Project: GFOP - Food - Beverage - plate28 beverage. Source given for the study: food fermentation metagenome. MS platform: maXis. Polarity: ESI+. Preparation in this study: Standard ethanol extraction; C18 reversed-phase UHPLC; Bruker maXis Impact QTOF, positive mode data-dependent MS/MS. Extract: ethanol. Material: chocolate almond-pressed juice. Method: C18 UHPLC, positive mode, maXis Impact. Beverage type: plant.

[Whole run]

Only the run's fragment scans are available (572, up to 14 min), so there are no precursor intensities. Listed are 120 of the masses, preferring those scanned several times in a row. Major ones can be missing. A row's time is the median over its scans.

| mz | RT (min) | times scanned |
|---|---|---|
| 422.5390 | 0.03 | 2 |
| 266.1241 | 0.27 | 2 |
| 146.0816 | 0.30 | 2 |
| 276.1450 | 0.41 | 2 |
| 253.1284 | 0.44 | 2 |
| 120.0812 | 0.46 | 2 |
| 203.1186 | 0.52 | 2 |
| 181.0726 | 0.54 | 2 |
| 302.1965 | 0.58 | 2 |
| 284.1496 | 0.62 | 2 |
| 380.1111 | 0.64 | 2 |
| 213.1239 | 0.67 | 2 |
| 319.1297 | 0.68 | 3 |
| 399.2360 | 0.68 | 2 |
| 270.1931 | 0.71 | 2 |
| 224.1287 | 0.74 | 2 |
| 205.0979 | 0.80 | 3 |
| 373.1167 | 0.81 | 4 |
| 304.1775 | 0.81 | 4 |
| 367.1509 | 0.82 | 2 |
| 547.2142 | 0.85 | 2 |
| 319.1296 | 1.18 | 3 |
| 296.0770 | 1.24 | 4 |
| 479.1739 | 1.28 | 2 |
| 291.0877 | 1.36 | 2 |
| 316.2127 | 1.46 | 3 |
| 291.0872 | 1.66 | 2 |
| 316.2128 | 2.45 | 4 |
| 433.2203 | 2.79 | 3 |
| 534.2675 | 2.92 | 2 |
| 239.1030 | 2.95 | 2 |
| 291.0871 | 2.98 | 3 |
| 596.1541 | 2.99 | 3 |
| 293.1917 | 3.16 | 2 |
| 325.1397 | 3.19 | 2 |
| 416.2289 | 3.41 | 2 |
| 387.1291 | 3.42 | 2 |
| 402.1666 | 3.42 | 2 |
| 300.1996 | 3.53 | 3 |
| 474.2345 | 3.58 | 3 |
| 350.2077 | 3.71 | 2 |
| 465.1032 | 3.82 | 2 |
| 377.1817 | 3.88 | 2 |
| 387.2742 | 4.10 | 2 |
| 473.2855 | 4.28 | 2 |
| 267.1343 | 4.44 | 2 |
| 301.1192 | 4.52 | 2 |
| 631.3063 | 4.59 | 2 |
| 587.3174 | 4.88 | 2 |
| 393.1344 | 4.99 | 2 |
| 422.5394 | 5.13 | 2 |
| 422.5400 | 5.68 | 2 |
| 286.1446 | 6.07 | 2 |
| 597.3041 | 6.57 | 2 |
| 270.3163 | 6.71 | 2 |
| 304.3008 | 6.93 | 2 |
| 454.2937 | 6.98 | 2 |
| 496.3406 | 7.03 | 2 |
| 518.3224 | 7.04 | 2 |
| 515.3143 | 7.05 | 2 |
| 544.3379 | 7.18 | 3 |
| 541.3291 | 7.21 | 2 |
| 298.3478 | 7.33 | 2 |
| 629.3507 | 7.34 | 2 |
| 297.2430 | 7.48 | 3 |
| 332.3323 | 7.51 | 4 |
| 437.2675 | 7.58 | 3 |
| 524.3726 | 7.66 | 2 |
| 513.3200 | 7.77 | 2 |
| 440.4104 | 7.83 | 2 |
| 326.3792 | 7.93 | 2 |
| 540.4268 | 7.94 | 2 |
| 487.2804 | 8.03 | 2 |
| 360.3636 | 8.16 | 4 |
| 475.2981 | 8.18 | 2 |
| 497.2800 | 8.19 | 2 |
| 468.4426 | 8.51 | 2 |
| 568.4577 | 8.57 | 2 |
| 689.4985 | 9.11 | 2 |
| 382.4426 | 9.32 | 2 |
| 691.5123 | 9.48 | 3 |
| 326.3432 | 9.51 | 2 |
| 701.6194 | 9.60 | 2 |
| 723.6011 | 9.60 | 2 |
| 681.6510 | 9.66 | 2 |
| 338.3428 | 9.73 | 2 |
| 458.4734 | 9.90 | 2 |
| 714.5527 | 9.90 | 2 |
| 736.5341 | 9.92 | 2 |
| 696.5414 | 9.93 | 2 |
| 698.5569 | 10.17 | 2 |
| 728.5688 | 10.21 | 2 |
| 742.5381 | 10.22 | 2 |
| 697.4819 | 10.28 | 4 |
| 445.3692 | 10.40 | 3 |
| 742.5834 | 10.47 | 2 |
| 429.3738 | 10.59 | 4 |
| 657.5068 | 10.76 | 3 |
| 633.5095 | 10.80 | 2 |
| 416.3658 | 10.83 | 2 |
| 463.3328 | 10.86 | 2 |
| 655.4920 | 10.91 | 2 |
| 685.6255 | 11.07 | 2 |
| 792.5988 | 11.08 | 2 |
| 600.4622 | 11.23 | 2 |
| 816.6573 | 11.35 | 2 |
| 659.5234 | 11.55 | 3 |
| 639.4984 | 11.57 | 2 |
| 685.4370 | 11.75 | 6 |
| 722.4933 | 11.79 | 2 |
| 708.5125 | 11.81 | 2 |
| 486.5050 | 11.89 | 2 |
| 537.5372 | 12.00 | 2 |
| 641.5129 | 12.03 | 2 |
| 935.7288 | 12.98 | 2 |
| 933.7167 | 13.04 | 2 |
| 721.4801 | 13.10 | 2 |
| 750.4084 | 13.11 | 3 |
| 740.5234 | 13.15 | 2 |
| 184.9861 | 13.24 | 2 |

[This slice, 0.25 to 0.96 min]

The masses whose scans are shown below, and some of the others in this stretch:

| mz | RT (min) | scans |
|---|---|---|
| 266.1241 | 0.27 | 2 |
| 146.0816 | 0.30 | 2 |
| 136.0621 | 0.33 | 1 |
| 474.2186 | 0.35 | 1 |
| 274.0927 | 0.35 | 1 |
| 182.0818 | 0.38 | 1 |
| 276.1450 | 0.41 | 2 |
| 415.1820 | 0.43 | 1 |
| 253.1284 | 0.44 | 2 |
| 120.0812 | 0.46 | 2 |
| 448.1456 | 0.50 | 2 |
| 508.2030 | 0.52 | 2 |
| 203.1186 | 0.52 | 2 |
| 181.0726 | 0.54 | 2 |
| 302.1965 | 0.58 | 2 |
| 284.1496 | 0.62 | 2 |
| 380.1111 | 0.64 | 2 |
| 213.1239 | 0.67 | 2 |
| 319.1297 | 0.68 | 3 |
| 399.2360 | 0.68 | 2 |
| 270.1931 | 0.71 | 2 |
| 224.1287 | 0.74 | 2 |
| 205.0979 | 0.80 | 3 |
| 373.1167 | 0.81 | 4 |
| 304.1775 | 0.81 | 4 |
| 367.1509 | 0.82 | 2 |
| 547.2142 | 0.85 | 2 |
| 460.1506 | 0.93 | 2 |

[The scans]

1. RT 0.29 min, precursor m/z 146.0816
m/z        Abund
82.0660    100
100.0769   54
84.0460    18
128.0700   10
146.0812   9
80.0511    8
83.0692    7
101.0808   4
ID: Ion C6H12NO3+, likely [M+H]+ of C6H11NO3; structure open. (p = 0.92). Likely class: Carboxylic acids and derivatives. A better scan would help confirm this.
Peak assignments: 82.0660 C5H8N+ (CH2O2 + H2O lost) | 100.0769 C5H10NO+ (CH2O2 lost) | 146.0812 C6H12NO3+ (precursor)
Ranked candidates for C6H11NO3 [M+H]+: O=C(O)C1CCC(O)CN1 (0.07) | CN1CC(O)CC1C(=O)O (0.04) | not listed (0.89)

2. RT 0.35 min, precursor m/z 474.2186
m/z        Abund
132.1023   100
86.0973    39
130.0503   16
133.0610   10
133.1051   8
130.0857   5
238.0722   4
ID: Low-mass fragments fit 132.1023 C6H14NO2+, 130.0503 C5H8NO3+, 86.0973 C5H12N+.

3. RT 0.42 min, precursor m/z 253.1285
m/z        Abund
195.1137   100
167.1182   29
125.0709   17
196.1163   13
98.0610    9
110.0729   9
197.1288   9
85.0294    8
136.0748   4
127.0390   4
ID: [M+H]+ of C11H16N4O3; a weak lead is Pro-His, O=C(O)C(Cc1cnc[nH]1)NC(=O)C1CCCN1 or something close to it. (p = 0.51).
Peak assignments: 85.0294 C4H5O2+ | 98.0610 C5H8NO+ | 125.0709 C6H9N2O+ | 127.0390 C6H7O3+ | 167.1182 C9H15N2O+ (C2H2N2O2 lost) | 195.1137 C10H15N2O2+ (CH2N2O lost) | 197.1288 C10H17N2O2+ (CN2O lost)
Ranked candidates for C11H16N4O3 [M+H]+: Pro-His, O=C(O)C(Cc1cnc[nH]1)NC(=O)C1CCCN1 (0.39) | Histidylproline, NC(Cc1c[nH]cn1)C(=O)N1CCCC1C(=O)O (0.06) | not listed (0.55)

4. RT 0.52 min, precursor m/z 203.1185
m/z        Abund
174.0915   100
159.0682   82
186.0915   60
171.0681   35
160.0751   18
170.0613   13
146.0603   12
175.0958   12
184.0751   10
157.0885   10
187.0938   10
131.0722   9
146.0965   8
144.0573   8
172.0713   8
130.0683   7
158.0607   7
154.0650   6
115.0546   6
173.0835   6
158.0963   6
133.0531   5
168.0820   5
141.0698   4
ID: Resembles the [M+H]+ spectrum of Tetrahydroharmine (COc1ccc2c3c([nH]c2c1)C(C)NCC3, m/z 217.1335); the precursor differs by -CH2. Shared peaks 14, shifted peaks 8. So [M+H]+ of C12H14N2O. Likely change: one CH2 fewer (demethylated form or lower homolog). The link is tentative.
Peak assignments: 115.0546 C9H7+ (C3H8N2O lost) | 146.0603 C9H8NO+ (C3H7N lost) | 154.0650 C11H8N+ | 157.0885 C11H11N+• | 158.0607 C10H8NO+ (C2H7N lost) | 159.0682 C10H9NO+• | 168.0820 C12H10N+ (H2O + NH3 lost) | 171.0681 C11H9NO+• | 174.0915 C11H12NO+ (CH3N lost) | 186.0915 C12H12NO+ (NH3 lost)

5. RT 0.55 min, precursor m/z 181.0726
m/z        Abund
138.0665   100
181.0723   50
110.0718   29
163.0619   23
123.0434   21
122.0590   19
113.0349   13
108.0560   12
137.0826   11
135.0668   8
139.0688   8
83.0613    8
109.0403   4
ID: [M+H]+ of Theobromine (C7H8N4O2); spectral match. Cn1cnc2c1c(=O)[nH]c(=O)n2C Stereochemistry is not determined.
Peak assignments: 83.0613 C4H7N2+ (C3H2N2O2 lost) | 108.0560 C5H6N3+ (C2H3NO2 lost) | 109.0403 C5H5N2O+ (C2H4N2O lost) | 110.0718 C5H8N3+ (C2HNO2 lost) | 113.0349 C4H5N2O2+ (C3H4N2 lost) | 122.0590 C5H6N4+• | 123.0434 C5H5N3O+• | 135.0668 C6H7N4+ (CH2O2 lost) | 137.0826 C6H9N4+ (CO2 lost) | 138.0665 C6H8N3O+ (HNCO lost) | 163.0619 C7H7N4O+ (H2O lost) | 181.0723 C7H9N4O2+ (precursor)

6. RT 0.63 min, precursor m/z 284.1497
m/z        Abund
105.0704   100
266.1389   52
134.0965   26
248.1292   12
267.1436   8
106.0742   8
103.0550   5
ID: Ion C14H22NO5+, likely [M+H]+ of C14H21NO5; structure open. (p = 0.97).
Peak assignments: 103.0550 C8H7+ | 105.0704 C8H9+ | 134.0965 C9H12N+ | 248.1292 C14H18NO3+ (2 H2O lost) | 266.1389 C14H20NO4+ (H2O lost)
Ranked candidates for C14H21NO5 [M+H]+: 3,4,5,6-tetrahydroxy-2-(2-phenylethylamino)hexanal, O=CC(NCCc1ccccc1)C(O)C(O)C(O)CO (0.14) | OCC1OC(O)(CNCCc2ccccc2)C(O)C1O (in silico) (0.05) | OC1COC(O)(CNCCc2ccccc2)C(O)C1O (in silico) (0.05) | OCC1(O)OC(CNCCc2ccccc2)C(O)C1O (0.03) | not listed (0.73)

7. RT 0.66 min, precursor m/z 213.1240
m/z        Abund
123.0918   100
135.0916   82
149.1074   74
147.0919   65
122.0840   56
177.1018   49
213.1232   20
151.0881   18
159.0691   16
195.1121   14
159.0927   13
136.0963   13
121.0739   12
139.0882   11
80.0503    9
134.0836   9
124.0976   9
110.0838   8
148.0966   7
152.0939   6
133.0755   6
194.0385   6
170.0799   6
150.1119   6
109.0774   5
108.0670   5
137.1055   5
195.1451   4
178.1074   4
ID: Ion C10H17N2O3+, likely [M+H]+ of C10H16N2O3; structure open. (p = 0.99).
Peak assignments: 80.0503 C5H6N+ | 122.0840 C7H10N2+• | 123.0918 C7H11N2+ (C3H6O3 lost) | 133.0755 C8H9N2+ | 135.0916 C8H11N2+ (C2H6O3 lost) | 147.0919 C9H11N2+ | 149.1074 C9H13N2+ (CH2O2 + H2O lost) | 159.0691 C10H9NO+• | 159.0927 C10H11N2+ (3 H2O lost) | 177.1018 C10H13N2O+ (2 H2O lost) | 213.1232 C10H17N2O3+ (precursor)
Ranked candidates for C10H16N2O3 [M+H]+: 4-(5,6-dimethylpyrazin-2-yl)butane-1,2,3-triol, Cc1ncc(CC(O)C(O)CO)nc1C (0.13) | Cc1cnc(C)c(CC(O)C(O)CO)n1 (in silico) (0.06) | Cc1cnc(CC(O)C(O)CO)c(C)n1 (in silico) (0.03) | not listed (0.78)

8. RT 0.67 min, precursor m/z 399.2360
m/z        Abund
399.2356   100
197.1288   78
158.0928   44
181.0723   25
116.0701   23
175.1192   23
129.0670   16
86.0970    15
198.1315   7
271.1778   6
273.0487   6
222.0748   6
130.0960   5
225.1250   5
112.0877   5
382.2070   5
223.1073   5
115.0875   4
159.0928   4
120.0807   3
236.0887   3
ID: Ion C17H31N6O5+, likely [M+H]+ of C17H30N6O5; structure open. (p = 0.96).
Peak assignments: 86.0970 C5H12N+ | 112.0877 C5H10N3+ | 115.0875 C5H11N2O+ | 116.0701 C5H10NO2+ | 120.0807 C8H10N+ | 129.0670 C5H9N2O2+ | 158.0928 C6H12N3O2+ | 159.0928 C10H11N2+ | 175.1192 C6H15N4O2+ | 181.0723 C7H9N4O2+ | 197.1288 C10H17N2O2+ | 225.1250 C11H17N2O3+ | 271.1778 C12H23N4O3+ | 399.2356 C17H31N6O5+ (precursor)
Ranked candidates for C17H30N6O5 [M+H]+: CC(C)CC(NC(=O)C1CCC(=O)N1)C(=O)NC(CCCN=C(N)N)C(=O)O (0.15) | Pyroglutamylisoleucylarginine, CCC(C)C(NC(=O)C1CCC(=O)N1)C(=O)NC(CCCN=C(N)N)C(=O)O (0.07) | not listed (0.78)

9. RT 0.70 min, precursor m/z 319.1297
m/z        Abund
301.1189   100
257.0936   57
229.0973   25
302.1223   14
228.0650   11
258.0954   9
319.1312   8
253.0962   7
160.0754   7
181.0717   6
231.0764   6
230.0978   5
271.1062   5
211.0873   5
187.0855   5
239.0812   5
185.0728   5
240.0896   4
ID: Ion C16H19N2O5+, likely [M+H]+ of C16H18N2O5; structure open. (p = 0.83).
Peak assignments: 160.0754 C10H10NO+ | 211.0873 C13H11N2O+ | 229.0973 C13H13N2O2+ (C3H6O3 lost) | 231.0764 C12H11N2O3+ (C4H8O2 lost) | 239.0812 C14H11N2O2+ | 257.0936 C14H13N2O3+ (C2H6O2 lost) | 301.1189 C16H17N2O4+ (H2O lost) | 319.1312 C16H19N2O5+ (precursor)

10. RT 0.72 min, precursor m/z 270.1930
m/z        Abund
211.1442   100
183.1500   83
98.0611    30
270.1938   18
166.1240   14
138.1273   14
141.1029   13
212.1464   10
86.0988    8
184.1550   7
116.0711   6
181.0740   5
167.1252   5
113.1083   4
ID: Ion C12H24N5O2+, likely [M+H]+ of C12H23N5O2; structure open. (p = 0.95). Likely class: Carboxylic acids and derivatives.
Peak assignments: 98.0611 C5H8NO+ | 113.1083 C6H13N2+ | 116.0711 C5H10NO2+ | 138.1273 C9H16N+ | 141.1029 C7H13N2O+ | 166.1240 C10H16NO+ | 183.1500 C10H19N2O+ (C2H5N3O lost) | 211.1442 C11H19N2O2+ (CH5N3 lost) | 270.1938 C12H24N5O2+ (precursor)
Ranked candidates for C12H23N5O2 [M+H]+: cyclo(L-Leu-Arg), CC(C)CC1NC(=O)C(CCCNC(=N)N)NC1=O (0.44) | CCC(C)C1NC(=O)C(CCCNC(=N)N)NC1=O (in silico) (0.07) | not listed (0.49)

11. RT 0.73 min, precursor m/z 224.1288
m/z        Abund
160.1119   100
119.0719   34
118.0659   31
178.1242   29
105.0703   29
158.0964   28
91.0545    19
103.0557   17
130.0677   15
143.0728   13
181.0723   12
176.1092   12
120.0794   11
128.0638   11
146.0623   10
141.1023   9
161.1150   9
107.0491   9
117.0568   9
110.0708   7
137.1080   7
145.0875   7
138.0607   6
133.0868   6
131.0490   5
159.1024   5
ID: Best ion formula, uncertain: C12H18NO3+. This spectrum alone may not be enough to confirm it. (p = 0.57).
Peak assignments: 91.0545 C7H7+ | 105.0703 C8H9+ | 107.0491 C7H7O+ | 118.0659 C8H8N+ | 131.0490 C9H7O+ | 143.0728 C10H9N+• | 158.0964 C11H12N+ | 160.1119 C11H14N+ (CH2O2 + H2O lost)

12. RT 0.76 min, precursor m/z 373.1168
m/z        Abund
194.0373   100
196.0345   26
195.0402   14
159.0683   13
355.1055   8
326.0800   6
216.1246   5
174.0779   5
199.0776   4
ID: Ion C16H22ClN2O6+, likely [M+H]+ of C16H21ClN2O6; structure open. (p = 0.91). Likely class: Indoles and derivatives.
Peak assignments: 159.0683 C7H12ClN2+ | 194.0373 C10H9ClNO+ | 216.1246 C10H18NO4+ | 326.0800 C15H17ClNO5+ (CH5NO lost) | 355.1055 C16H20ClN2O5+ (H2O lost)
Ranked candidates for C16H21ClN2O6 [M+H]+: O=C(CNCCc1c[nH]c2cc(Cl)c(O)cc12)C(O)C(O)C(O)CO (in silico) (0.14) | not listed (0.86)

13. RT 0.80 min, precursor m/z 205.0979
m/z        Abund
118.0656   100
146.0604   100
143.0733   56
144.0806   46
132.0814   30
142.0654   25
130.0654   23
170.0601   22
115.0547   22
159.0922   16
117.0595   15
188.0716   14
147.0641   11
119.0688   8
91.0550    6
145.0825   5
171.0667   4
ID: Putatively Tryptophan (C11H12N2O2, [M+H]+): NC(Cc1c[nH]c2ccccc12)C(=O)O.
Peak assignments: 91.0550 C7H7+ | 115.0547 C9H7+ (C2H6N2O2 lost) | 118.0656 C8H8N+ (C3H5NO2 lost) | 130.0654 C9H8N+ indolylmethyl (quinolinium) | 132.0814 C9H10N+ (C2H3NO2 lost) | 142.0654 C10H8N+ (CH5NO2 lost) | 143.0733 C10H9N+• | 144.0806 C10H10N+ (CH3NO2 lost) | 146.0604 C9H8NO+ (C2H5NO lost) | 159.0922 C10H11N2+ tryptophan immonium | 170.0601 C11H8NO+ (H2O + NH3 lost) | 188.0716 C11H10NO2+ (NH3 lost)

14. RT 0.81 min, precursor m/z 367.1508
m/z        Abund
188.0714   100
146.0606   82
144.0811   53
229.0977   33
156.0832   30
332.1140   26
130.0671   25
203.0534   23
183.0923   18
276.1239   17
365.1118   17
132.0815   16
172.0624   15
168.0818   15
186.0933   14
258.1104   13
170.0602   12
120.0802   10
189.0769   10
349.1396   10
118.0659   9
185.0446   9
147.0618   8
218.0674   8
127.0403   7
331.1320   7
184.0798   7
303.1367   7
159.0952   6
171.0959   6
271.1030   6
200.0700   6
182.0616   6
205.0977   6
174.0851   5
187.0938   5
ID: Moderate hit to 1-beta-D-Glucopyranosyl-L-tryptophan, NC(Cc1cn(C2OC(CO)C(O)C(O)C2O)c2ccccc12)C(=O)O; C17H22N2O7 as [M+H]+. The formula is firmer than the structure. (Nucleoside and nucleotide analogues).
Peak assignments: 118.0659 C8H8N+ | 132.0815 C9H10N+ | 144.0811 C10H10N+ | 146.0606 C9H8NO+ | 168.0818 C12H10N+ | 170.0602 C11H8NO+ | 182.0616 C12H8NO+ | 183.0923 C12H11N2+ | 188.0714 C11H10NO2+ | 218.0674 C8H12NO6+ | 229.0977 C13H13N2O2+ | 258.1104 C12H18O6+• | 276.1239 C15H18NO4+ (C2H5NO3 lost) | 332.1140 C17H18NO6+ (H2O + NH3 lost)

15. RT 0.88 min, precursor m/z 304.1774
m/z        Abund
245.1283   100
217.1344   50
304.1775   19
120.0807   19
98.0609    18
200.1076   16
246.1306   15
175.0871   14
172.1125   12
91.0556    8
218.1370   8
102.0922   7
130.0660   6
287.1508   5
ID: [M+H]+ of C15H21N5O2; probably N=C(N)NCCCC1NC(=O)C(Cc2ccccc2)NC1=O or a near isomer. (p = 0.74). Likely class: Carboxylic acids and derivatives.
Peak assignments: 98.0609 C5H8NO+ | 102.0922 C5H12NO+ | 120.0807 C8H10N+ | 130.0660 C9H8N+ | 172.1125 C12H14N+ | 175.0871 C10H11N2O+ | 200.1076 C13H14NO+ | 217.1344 C13H17N2O+ (C2H5N3O lost) | 245.1283 C14H17N2O2+ (CH5N3 lost) | 287.1508 C15H19N4O2+ (NH3 lost) | 304.1775 C15H22N5O2+ (precursor)

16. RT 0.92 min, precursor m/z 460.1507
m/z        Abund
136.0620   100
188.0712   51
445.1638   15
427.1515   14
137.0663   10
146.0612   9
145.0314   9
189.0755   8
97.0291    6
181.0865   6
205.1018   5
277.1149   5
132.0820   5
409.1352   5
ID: Low-mass fragments fit 97.0291 C5H5O2+.

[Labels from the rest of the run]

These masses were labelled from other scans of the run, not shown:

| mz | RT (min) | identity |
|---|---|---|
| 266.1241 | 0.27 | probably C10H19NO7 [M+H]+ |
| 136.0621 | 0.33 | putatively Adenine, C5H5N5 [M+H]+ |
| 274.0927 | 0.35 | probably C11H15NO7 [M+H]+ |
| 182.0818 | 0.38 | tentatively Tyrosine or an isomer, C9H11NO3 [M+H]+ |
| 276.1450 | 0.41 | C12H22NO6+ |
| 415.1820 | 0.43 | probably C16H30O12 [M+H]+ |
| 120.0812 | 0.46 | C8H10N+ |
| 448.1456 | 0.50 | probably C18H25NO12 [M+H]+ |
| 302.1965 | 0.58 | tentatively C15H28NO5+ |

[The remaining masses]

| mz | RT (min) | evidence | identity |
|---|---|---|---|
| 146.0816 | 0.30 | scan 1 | probably C6H11NO3 [M+H]+ |
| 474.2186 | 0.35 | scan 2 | no label |
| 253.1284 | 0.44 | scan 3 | tentatively Pro-His or an isomer, C11H16N4O3 [M+H]+ |
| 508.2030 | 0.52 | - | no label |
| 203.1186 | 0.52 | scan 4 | probably C12H14N2O [M+H]+ |
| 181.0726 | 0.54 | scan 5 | putatively Theobromine, C7H8N4O2 [M+H]+ |
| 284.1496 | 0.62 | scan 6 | probably C14H21NO5 [M+H]+ |
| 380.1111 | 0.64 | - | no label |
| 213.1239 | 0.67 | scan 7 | probably C10H16N2O3 [M+H]+ |
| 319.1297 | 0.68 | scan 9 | probably C16H18N2O5 [M+H]+ |
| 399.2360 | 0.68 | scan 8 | probably C17H30N6O5 [M+H]+ |
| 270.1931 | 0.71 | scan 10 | probably C12H23N5O2 [M+H]+ |
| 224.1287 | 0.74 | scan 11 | tentatively C12H18NO3+ |
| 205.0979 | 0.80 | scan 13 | putatively Tryptophan, C11H12N2O2 [M+H]+ |
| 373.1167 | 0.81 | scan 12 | probably C16H21ClN2O6 [M+H]+ |
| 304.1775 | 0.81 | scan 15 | likely N=C(N)NCCCC1NC(=O)C(Cc2ccccc2)NC1=O or an isomer, C15H21N5O2 [M+H]+ |
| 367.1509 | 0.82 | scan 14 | tentatively 1-beta-D-Glucopyranosyl-L-tryptophan or an isomer, C17H22N2O7 [M+H]+ |
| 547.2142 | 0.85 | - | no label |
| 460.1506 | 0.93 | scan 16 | no label |